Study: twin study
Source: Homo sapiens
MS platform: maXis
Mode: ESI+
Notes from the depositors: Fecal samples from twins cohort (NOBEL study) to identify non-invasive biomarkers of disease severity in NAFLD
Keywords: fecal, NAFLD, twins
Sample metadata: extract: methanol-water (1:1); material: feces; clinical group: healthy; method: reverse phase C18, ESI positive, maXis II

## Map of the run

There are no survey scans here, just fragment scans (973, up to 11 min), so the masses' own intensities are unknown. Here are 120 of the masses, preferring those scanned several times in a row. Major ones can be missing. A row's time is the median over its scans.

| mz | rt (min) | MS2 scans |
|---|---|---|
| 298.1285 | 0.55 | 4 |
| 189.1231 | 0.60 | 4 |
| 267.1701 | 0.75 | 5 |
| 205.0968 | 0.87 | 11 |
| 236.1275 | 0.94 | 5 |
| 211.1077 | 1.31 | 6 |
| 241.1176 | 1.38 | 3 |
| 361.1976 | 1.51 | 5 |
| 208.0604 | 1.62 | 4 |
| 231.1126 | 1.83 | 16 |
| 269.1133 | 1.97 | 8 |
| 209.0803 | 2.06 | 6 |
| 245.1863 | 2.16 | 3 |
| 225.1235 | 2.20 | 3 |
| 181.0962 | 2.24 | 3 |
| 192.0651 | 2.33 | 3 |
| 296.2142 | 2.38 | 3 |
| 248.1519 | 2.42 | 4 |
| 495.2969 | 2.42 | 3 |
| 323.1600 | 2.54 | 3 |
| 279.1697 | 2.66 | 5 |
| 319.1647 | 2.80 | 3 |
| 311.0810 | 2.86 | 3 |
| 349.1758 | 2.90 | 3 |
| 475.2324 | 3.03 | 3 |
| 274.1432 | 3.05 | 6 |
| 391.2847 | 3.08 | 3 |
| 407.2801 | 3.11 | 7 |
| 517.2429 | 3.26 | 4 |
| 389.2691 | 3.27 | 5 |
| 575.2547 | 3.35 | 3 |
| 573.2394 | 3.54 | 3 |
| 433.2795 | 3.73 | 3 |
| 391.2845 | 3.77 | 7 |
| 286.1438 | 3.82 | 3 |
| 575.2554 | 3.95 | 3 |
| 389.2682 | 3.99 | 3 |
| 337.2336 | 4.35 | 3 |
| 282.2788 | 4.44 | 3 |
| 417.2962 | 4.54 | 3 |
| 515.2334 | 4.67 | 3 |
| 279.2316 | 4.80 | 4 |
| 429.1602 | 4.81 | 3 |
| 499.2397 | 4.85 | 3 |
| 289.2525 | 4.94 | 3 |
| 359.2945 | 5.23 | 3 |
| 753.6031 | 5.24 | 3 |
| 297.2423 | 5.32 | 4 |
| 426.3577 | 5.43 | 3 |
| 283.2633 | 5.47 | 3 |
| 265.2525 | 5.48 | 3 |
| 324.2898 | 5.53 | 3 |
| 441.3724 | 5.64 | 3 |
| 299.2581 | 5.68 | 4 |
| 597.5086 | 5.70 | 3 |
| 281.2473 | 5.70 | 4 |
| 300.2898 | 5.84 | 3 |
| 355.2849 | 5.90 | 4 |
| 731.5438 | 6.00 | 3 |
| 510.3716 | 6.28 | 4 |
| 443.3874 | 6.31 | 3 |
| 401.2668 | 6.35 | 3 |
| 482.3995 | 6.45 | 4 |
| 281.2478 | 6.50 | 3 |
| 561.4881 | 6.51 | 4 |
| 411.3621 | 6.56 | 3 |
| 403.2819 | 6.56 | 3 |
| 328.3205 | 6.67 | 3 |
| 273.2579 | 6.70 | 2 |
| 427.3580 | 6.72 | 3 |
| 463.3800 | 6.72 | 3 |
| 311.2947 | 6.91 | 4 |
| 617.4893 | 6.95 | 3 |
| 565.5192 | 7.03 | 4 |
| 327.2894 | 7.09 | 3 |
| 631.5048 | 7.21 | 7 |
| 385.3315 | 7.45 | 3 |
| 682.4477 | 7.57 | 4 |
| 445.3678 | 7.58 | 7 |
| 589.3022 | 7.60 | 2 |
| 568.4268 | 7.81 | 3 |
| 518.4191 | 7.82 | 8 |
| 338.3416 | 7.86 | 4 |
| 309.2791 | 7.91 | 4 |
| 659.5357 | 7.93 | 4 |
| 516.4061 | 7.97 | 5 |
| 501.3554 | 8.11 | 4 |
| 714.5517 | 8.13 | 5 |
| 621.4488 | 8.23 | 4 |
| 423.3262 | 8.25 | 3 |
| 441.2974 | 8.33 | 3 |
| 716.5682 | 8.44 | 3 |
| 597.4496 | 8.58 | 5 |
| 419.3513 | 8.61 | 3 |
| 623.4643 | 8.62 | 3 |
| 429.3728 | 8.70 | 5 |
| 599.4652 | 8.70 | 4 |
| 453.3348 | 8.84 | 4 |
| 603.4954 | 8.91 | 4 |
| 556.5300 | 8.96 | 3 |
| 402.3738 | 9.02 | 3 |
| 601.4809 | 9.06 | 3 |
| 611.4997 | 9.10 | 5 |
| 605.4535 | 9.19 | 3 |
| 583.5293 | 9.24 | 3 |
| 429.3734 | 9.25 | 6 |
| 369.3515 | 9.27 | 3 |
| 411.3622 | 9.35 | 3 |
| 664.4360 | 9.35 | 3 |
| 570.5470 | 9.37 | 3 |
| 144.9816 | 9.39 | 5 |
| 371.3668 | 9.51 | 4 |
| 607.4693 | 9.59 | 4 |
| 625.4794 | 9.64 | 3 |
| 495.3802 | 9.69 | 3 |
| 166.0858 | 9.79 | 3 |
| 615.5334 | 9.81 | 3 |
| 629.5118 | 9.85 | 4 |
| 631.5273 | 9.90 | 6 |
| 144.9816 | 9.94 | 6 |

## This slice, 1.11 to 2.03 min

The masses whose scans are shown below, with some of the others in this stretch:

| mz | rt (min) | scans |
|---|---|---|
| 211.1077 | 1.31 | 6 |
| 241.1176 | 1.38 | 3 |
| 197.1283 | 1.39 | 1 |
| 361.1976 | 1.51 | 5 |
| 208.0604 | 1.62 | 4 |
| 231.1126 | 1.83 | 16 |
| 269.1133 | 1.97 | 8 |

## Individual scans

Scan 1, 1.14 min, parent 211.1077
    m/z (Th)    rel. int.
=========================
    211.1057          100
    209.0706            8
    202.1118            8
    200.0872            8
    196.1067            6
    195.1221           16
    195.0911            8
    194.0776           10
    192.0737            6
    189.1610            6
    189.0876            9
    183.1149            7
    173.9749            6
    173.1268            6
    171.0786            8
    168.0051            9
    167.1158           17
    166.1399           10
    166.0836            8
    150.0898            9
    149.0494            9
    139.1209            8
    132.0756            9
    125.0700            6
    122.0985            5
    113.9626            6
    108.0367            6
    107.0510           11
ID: Best ion formula, uncertain: C10H15N2O3+.

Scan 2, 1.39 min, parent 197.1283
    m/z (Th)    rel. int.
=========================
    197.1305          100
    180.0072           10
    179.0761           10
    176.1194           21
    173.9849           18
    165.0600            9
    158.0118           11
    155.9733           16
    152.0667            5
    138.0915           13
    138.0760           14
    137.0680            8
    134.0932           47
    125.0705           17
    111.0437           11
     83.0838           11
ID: Small ions: 125.0705 C6H9N2O+, 111.0437 C6H7O2+. No formula scored well. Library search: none.

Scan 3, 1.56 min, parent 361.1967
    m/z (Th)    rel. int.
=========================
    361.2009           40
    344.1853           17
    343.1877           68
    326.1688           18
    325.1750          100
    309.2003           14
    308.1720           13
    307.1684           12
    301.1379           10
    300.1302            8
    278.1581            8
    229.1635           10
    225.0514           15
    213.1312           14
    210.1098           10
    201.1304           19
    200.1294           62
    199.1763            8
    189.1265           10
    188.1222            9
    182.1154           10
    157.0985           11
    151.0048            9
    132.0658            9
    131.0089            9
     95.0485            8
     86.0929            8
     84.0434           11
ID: Losses from the precursor: 2 H2O to 325.1750. Small ions: 95.0485 C6H7O+, 84.0434 C4H6NO+. No formula scored well. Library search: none.

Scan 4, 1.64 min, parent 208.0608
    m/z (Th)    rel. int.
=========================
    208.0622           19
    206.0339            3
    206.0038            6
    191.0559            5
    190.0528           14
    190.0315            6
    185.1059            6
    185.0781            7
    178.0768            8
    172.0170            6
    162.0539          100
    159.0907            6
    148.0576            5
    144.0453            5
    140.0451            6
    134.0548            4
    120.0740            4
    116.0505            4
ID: Ion C10H10NO4+, likely [M+H]+ of C10H9NO4; structure open. This scan alone may not settle the call. Estimated probability 0.92.
Peak formulas, by exact mass: 162.0539 C9H8NO2+ (loss of CH2O2)

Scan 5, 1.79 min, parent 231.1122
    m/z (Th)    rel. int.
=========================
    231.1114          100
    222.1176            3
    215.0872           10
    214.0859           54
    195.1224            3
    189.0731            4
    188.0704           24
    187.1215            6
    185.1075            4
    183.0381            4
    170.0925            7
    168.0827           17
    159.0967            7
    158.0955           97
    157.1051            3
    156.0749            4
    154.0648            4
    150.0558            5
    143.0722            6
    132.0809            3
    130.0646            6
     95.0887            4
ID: [M+H]+ of C13H14N2O2, probably Tetrahydroharman-3-carboxylic acid, CC1NC(C(=O)O)Cc2c1[nH]c1ccccc21. Estimated probability 0.72.
Peak formulas, by exact mass: 231.1114 precursor; 214.0859 C13H12NO2+ (loss of NH3); 188.0704 C11H10NO2+ (loss of C2H5N); 187.1215 C12H15N2+ (loss of CO2); 158.0955 C11H12N+ (loss of C2H3NO2); 154.0648 C11H8N+ (loss of C2H7NO2); 130.0646 C9H8N+ indolylmethyl (quinolinium)
Ranked candidates for C13H14N2O2 [M+H]+: Tetrahydroharman-3-carboxylic acid, CC1NC(C(=O)O)Cc2c1[nH]c1ccccc21 0.72; other 0.28

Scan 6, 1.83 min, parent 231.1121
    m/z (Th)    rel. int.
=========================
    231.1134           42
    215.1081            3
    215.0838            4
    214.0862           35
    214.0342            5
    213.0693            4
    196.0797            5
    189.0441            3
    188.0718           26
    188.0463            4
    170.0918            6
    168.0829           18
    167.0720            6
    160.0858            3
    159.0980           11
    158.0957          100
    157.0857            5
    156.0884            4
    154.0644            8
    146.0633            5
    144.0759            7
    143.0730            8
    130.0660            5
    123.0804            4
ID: [M+H]+ of C13H14N2O2, probably Tetrahydroharman-3-carboxylic acid, CC1NC(C(=O)O)Cc2c1[nH]c1ccccc21. This scan alone may not settle the call. Estimated probability 0.79.
Peak formulas, by exact mass: 231.1134 precursor; 214.0862 C13H12NO2+ (loss of NH3); 158.0957 C11H12N+ (loss of C2H3NO2); 154.0644 C11H8N+ (loss of C2H7NO2)
Ranked candidates for C13H14N2O2 [M+H]+: Tetrahydroharman-3-carboxylic acid, CC1NC(C(=O)O)Cc2c1[nH]c1ccccc21 0.79; other 0.21

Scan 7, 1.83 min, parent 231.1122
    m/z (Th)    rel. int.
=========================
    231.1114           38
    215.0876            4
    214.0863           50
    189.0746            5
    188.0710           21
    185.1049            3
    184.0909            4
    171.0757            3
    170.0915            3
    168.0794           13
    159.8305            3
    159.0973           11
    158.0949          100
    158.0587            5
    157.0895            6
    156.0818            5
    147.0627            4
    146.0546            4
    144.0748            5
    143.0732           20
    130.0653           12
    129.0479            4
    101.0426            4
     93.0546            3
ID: [M+H]+ of C13H14N2O2, probably Tetrahydroharman-3-carboxylic acid, CC1NC(C(=O)O)Cc2c1[nH]c1ccccc21. This scan alone may not settle the call. Estimated probability 0.80.
Peak formulas, by exact mass: 231.1114 precursor; 168.0794 C12H10N+ (loss of CH5NO2); 158.0949 C11H12N+ (loss of C2H3NO2); 158.0587 C10H8NO+ (loss of C3H7NO); 143.0732 C10H9N+•; 130.0653 C9H8N+ indolylmethyl (quinolinium)
Ranked candidates for C13H14N2O2 [M+H]+: Tetrahydroharman-3-carboxylic acid, CC1NC(C(=O)O)Cc2c1[nH]c1ccccc21 0.80; other 0.20

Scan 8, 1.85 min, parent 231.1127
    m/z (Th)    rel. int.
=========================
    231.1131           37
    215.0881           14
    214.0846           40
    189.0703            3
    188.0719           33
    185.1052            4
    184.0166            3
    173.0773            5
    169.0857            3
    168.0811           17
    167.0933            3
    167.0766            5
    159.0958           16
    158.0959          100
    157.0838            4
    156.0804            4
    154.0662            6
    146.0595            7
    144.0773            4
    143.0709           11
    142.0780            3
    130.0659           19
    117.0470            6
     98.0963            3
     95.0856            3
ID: [M+H]+ of C13H14N2O2, probably Tetrahydroharman-3-carboxylic acid, CC1NC(C(=O)O)Cc2c1[nH]c1ccccc21. This scan alone may not settle the call. Estimated probability 0.80.
Peak formulas, by exact mass: 231.1131 precursor; 214.0846 C13H12NO2+ (loss of NH3); 158.0959 C11H12N+ (loss of C2H3NO2); 146.0595 C9H8NO+ (loss of C4H7NO)
Ranked candidates for C13H14N2O2 [M+H]+: Tetrahydroharman-3-carboxylic acid, CC1NC(C(=O)O)Cc2c1[nH]c1ccccc21 0.80; other 0.20

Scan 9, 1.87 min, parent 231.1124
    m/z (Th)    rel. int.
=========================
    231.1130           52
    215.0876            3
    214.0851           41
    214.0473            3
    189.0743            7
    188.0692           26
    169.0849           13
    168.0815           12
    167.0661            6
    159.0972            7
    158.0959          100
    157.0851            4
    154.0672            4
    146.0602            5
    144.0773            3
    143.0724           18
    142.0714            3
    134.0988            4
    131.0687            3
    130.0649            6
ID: [M+H]+ of C13H14N2O2, probably Tetrahydroharman-3-carboxylic acid, CC1NC(C(=O)O)Cc2c1[nH]c1ccccc21. Estimated probability 0.77. Likely class: Harmala alkaloids. This scan alone may not settle the call.
Peak formulas, by exact mass: 231.1130 precursor; 214.0851 C13H12NO2+ (loss of NH3); 188.0692 C11H10NO2+ (loss of C2H5N); 158.0959 C11H12N+ (loss of C2H3NO2); 146.0602 C9H8NO+ (loss of C4H7NO); 143.0724 C10H9N+•; 130.0649 C9H8N+ indolylmethyl (quinolinium)
Ranked candidates for C13H14N2O2 [M+H]+: Tetrahydroharman-3-carboxylic acid, CC1NC(C(=O)O)Cc2c1[nH]c1ccccc21 0.77; other 0.23

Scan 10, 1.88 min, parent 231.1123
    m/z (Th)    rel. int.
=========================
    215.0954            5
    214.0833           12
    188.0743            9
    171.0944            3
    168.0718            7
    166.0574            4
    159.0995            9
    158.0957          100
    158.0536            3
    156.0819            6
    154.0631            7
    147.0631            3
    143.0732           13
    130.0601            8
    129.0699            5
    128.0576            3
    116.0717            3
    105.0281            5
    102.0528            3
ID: Ion C13H15N2O2+, likely [M+H]+ of C13H14N2O2; structure open. Estimated probability 0.81.
Peak formulas, by exact mass: 158.0957 C11H12N+ (loss of C2H3NO2); 143.0732 C10H9N+•; 129.0699 C10H9+ (loss of C3H6N2O2)
Ranked candidates for C13H14N2O2 [M+H]+: Tetrahydroharman-3-carboxylic acid, CC1NC(C(=O)O)Cc2c1[nH]c1ccccc21 0.24; other 0.76

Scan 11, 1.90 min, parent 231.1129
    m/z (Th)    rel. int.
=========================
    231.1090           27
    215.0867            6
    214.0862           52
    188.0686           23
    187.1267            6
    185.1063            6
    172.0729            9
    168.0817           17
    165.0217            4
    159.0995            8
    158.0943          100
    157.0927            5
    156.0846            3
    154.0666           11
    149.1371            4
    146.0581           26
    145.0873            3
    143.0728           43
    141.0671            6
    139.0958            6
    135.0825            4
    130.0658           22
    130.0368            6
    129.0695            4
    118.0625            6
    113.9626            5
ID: Composition C13H15N2O2+; not identified further. This scan alone may not settle the call.

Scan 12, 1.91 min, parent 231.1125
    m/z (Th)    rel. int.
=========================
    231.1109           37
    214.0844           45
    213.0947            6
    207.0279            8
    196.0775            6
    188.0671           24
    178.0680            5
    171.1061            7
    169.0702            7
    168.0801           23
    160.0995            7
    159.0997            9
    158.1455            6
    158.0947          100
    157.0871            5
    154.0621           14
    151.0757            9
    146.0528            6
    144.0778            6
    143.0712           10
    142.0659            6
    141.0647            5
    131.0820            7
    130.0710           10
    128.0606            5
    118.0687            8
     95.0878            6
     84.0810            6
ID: Ion C13H15N2O2+, likely [M+H]+ of C13H14N2O2; structure open. Estimated probability 0.80.
Peak formulas, by exact mass: 231.1109 precursor; 214.0844 C13H12NO2+ (loss of NH3); 168.0801 C12H10N+ (loss of CH5NO2); 158.0947 C11H12N+ (loss of C2H3NO2); 141.0647 C6H9N2O2+ (loss of C7H6); 84.0810 C5H10N+ (loss of C8H5NO2)
Ranked candidates for C13H14N2O2 [M+H]+: Tetrahydroharman-3-carboxylic acid, CC1NC(C(=O)O)Cc2c1[nH]c1ccccc21 0.41; other 0.59

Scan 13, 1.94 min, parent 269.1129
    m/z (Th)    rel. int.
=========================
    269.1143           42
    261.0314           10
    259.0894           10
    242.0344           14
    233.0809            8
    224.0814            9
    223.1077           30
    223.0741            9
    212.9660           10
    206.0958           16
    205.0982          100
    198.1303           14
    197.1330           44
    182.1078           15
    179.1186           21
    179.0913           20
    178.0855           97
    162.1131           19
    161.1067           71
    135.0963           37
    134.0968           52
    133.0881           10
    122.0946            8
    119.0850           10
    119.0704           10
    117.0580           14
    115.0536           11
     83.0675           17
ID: Best ion formula, uncertain: C12H17N2O5+. This scan alone may not settle the call.

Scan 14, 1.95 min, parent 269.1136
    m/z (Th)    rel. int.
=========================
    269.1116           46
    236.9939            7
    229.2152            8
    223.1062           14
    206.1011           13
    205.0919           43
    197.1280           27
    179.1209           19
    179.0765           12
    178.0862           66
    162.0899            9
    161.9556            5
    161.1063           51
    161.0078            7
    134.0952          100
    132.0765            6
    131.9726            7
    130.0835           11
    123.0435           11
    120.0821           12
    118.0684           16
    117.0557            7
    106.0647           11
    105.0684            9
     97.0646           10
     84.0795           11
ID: Ion C12H17N2O5+, likely [M+H]+ of C12H16N2O5; structure open. Estimated probability 0.94.
Peak formulas, by exact mass: 269.1116 precursor; 223.1062 C11H15N2O3+ (loss of CH2O2); 197.1280 C10H17N2O2+ (loss of C2O3); 178.0862 C10H12NO2+ (loss of C2H5NO3); 162.0899 C10H12NO+ (loss of C2H5NO4); 161.1063 C10H13N2+ (loss of C2H4O5); 134.0952 C9H12N+ (loss of C3H5NO5); 123.0435 C7H7O2+ (loss of C5H10N2O3); 106.0647 C7H8N+ (loss of C5H9NO5); 105.0684 C8H9+ (loss of C4H8N2O5); 97.0646 C6H9O+ (loss of C6H8N2O4); 84.0795 C5H10N+ (loss of C7H7NO5)
Ranked candidates for C12H16N2O5 [M+H]+: NC(CCCCn1c(C=O)ccc1C(=O)O)C(=O)O (in silico) 0.18; other 0.82

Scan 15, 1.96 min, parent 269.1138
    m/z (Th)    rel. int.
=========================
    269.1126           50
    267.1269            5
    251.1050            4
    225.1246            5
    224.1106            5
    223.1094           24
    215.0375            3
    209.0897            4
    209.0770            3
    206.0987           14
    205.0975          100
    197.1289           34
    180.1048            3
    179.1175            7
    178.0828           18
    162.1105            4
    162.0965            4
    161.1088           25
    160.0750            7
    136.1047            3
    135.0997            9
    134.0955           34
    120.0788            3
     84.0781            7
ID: Best ion formula, uncertain: C12H17N2O5+. This scan alone may not settle the call.

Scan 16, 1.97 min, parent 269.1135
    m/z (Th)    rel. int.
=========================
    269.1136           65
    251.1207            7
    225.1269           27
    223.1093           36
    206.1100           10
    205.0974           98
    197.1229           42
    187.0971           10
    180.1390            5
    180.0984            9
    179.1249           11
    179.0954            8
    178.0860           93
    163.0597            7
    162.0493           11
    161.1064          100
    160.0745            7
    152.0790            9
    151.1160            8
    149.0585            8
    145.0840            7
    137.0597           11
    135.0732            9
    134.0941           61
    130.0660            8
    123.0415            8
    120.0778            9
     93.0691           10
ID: Losses from the precursor: CH2O2 + H2O to 205.0974. Small ions: 161.1064 C10H13N2+, 93.0691 C7H9+. No formula scored well. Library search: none.

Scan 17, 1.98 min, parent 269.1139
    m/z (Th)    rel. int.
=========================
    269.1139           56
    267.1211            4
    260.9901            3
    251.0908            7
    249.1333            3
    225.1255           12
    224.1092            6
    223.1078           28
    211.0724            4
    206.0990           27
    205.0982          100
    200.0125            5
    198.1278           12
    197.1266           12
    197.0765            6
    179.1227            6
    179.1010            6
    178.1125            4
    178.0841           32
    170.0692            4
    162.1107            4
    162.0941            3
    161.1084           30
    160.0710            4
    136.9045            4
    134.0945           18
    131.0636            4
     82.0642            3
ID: Losses from the precursor: CH2O2 to 223.1078, CH2O2 + H2O to 205.0982. No formula scored well. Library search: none.

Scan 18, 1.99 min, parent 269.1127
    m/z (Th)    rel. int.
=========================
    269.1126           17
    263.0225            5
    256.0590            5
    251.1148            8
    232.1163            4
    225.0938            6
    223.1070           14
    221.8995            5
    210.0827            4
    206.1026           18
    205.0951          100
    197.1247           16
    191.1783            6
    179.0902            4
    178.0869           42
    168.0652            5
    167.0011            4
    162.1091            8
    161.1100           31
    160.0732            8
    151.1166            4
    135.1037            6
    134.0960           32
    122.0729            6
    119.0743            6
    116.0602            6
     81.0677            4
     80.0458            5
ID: Best ion formula, uncertain: C12H17N2O5+. This scan alone may not settle the call.

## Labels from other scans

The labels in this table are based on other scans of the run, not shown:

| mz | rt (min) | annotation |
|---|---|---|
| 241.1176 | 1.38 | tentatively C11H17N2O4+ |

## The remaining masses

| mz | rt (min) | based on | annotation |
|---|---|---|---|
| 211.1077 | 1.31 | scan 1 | tentatively C10H15N2O3+ |
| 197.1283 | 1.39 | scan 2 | no label |
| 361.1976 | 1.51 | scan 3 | no label |
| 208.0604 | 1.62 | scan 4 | probably C10H9NO4 [M+H]+ |
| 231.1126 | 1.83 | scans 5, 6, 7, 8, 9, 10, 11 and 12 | likely Tetrahydroharman-3-carboxylic acid, C13H14N2O2 [M+H]+ |
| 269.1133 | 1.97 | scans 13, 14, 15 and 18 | probably C12H16N2O5 [M+H]+ |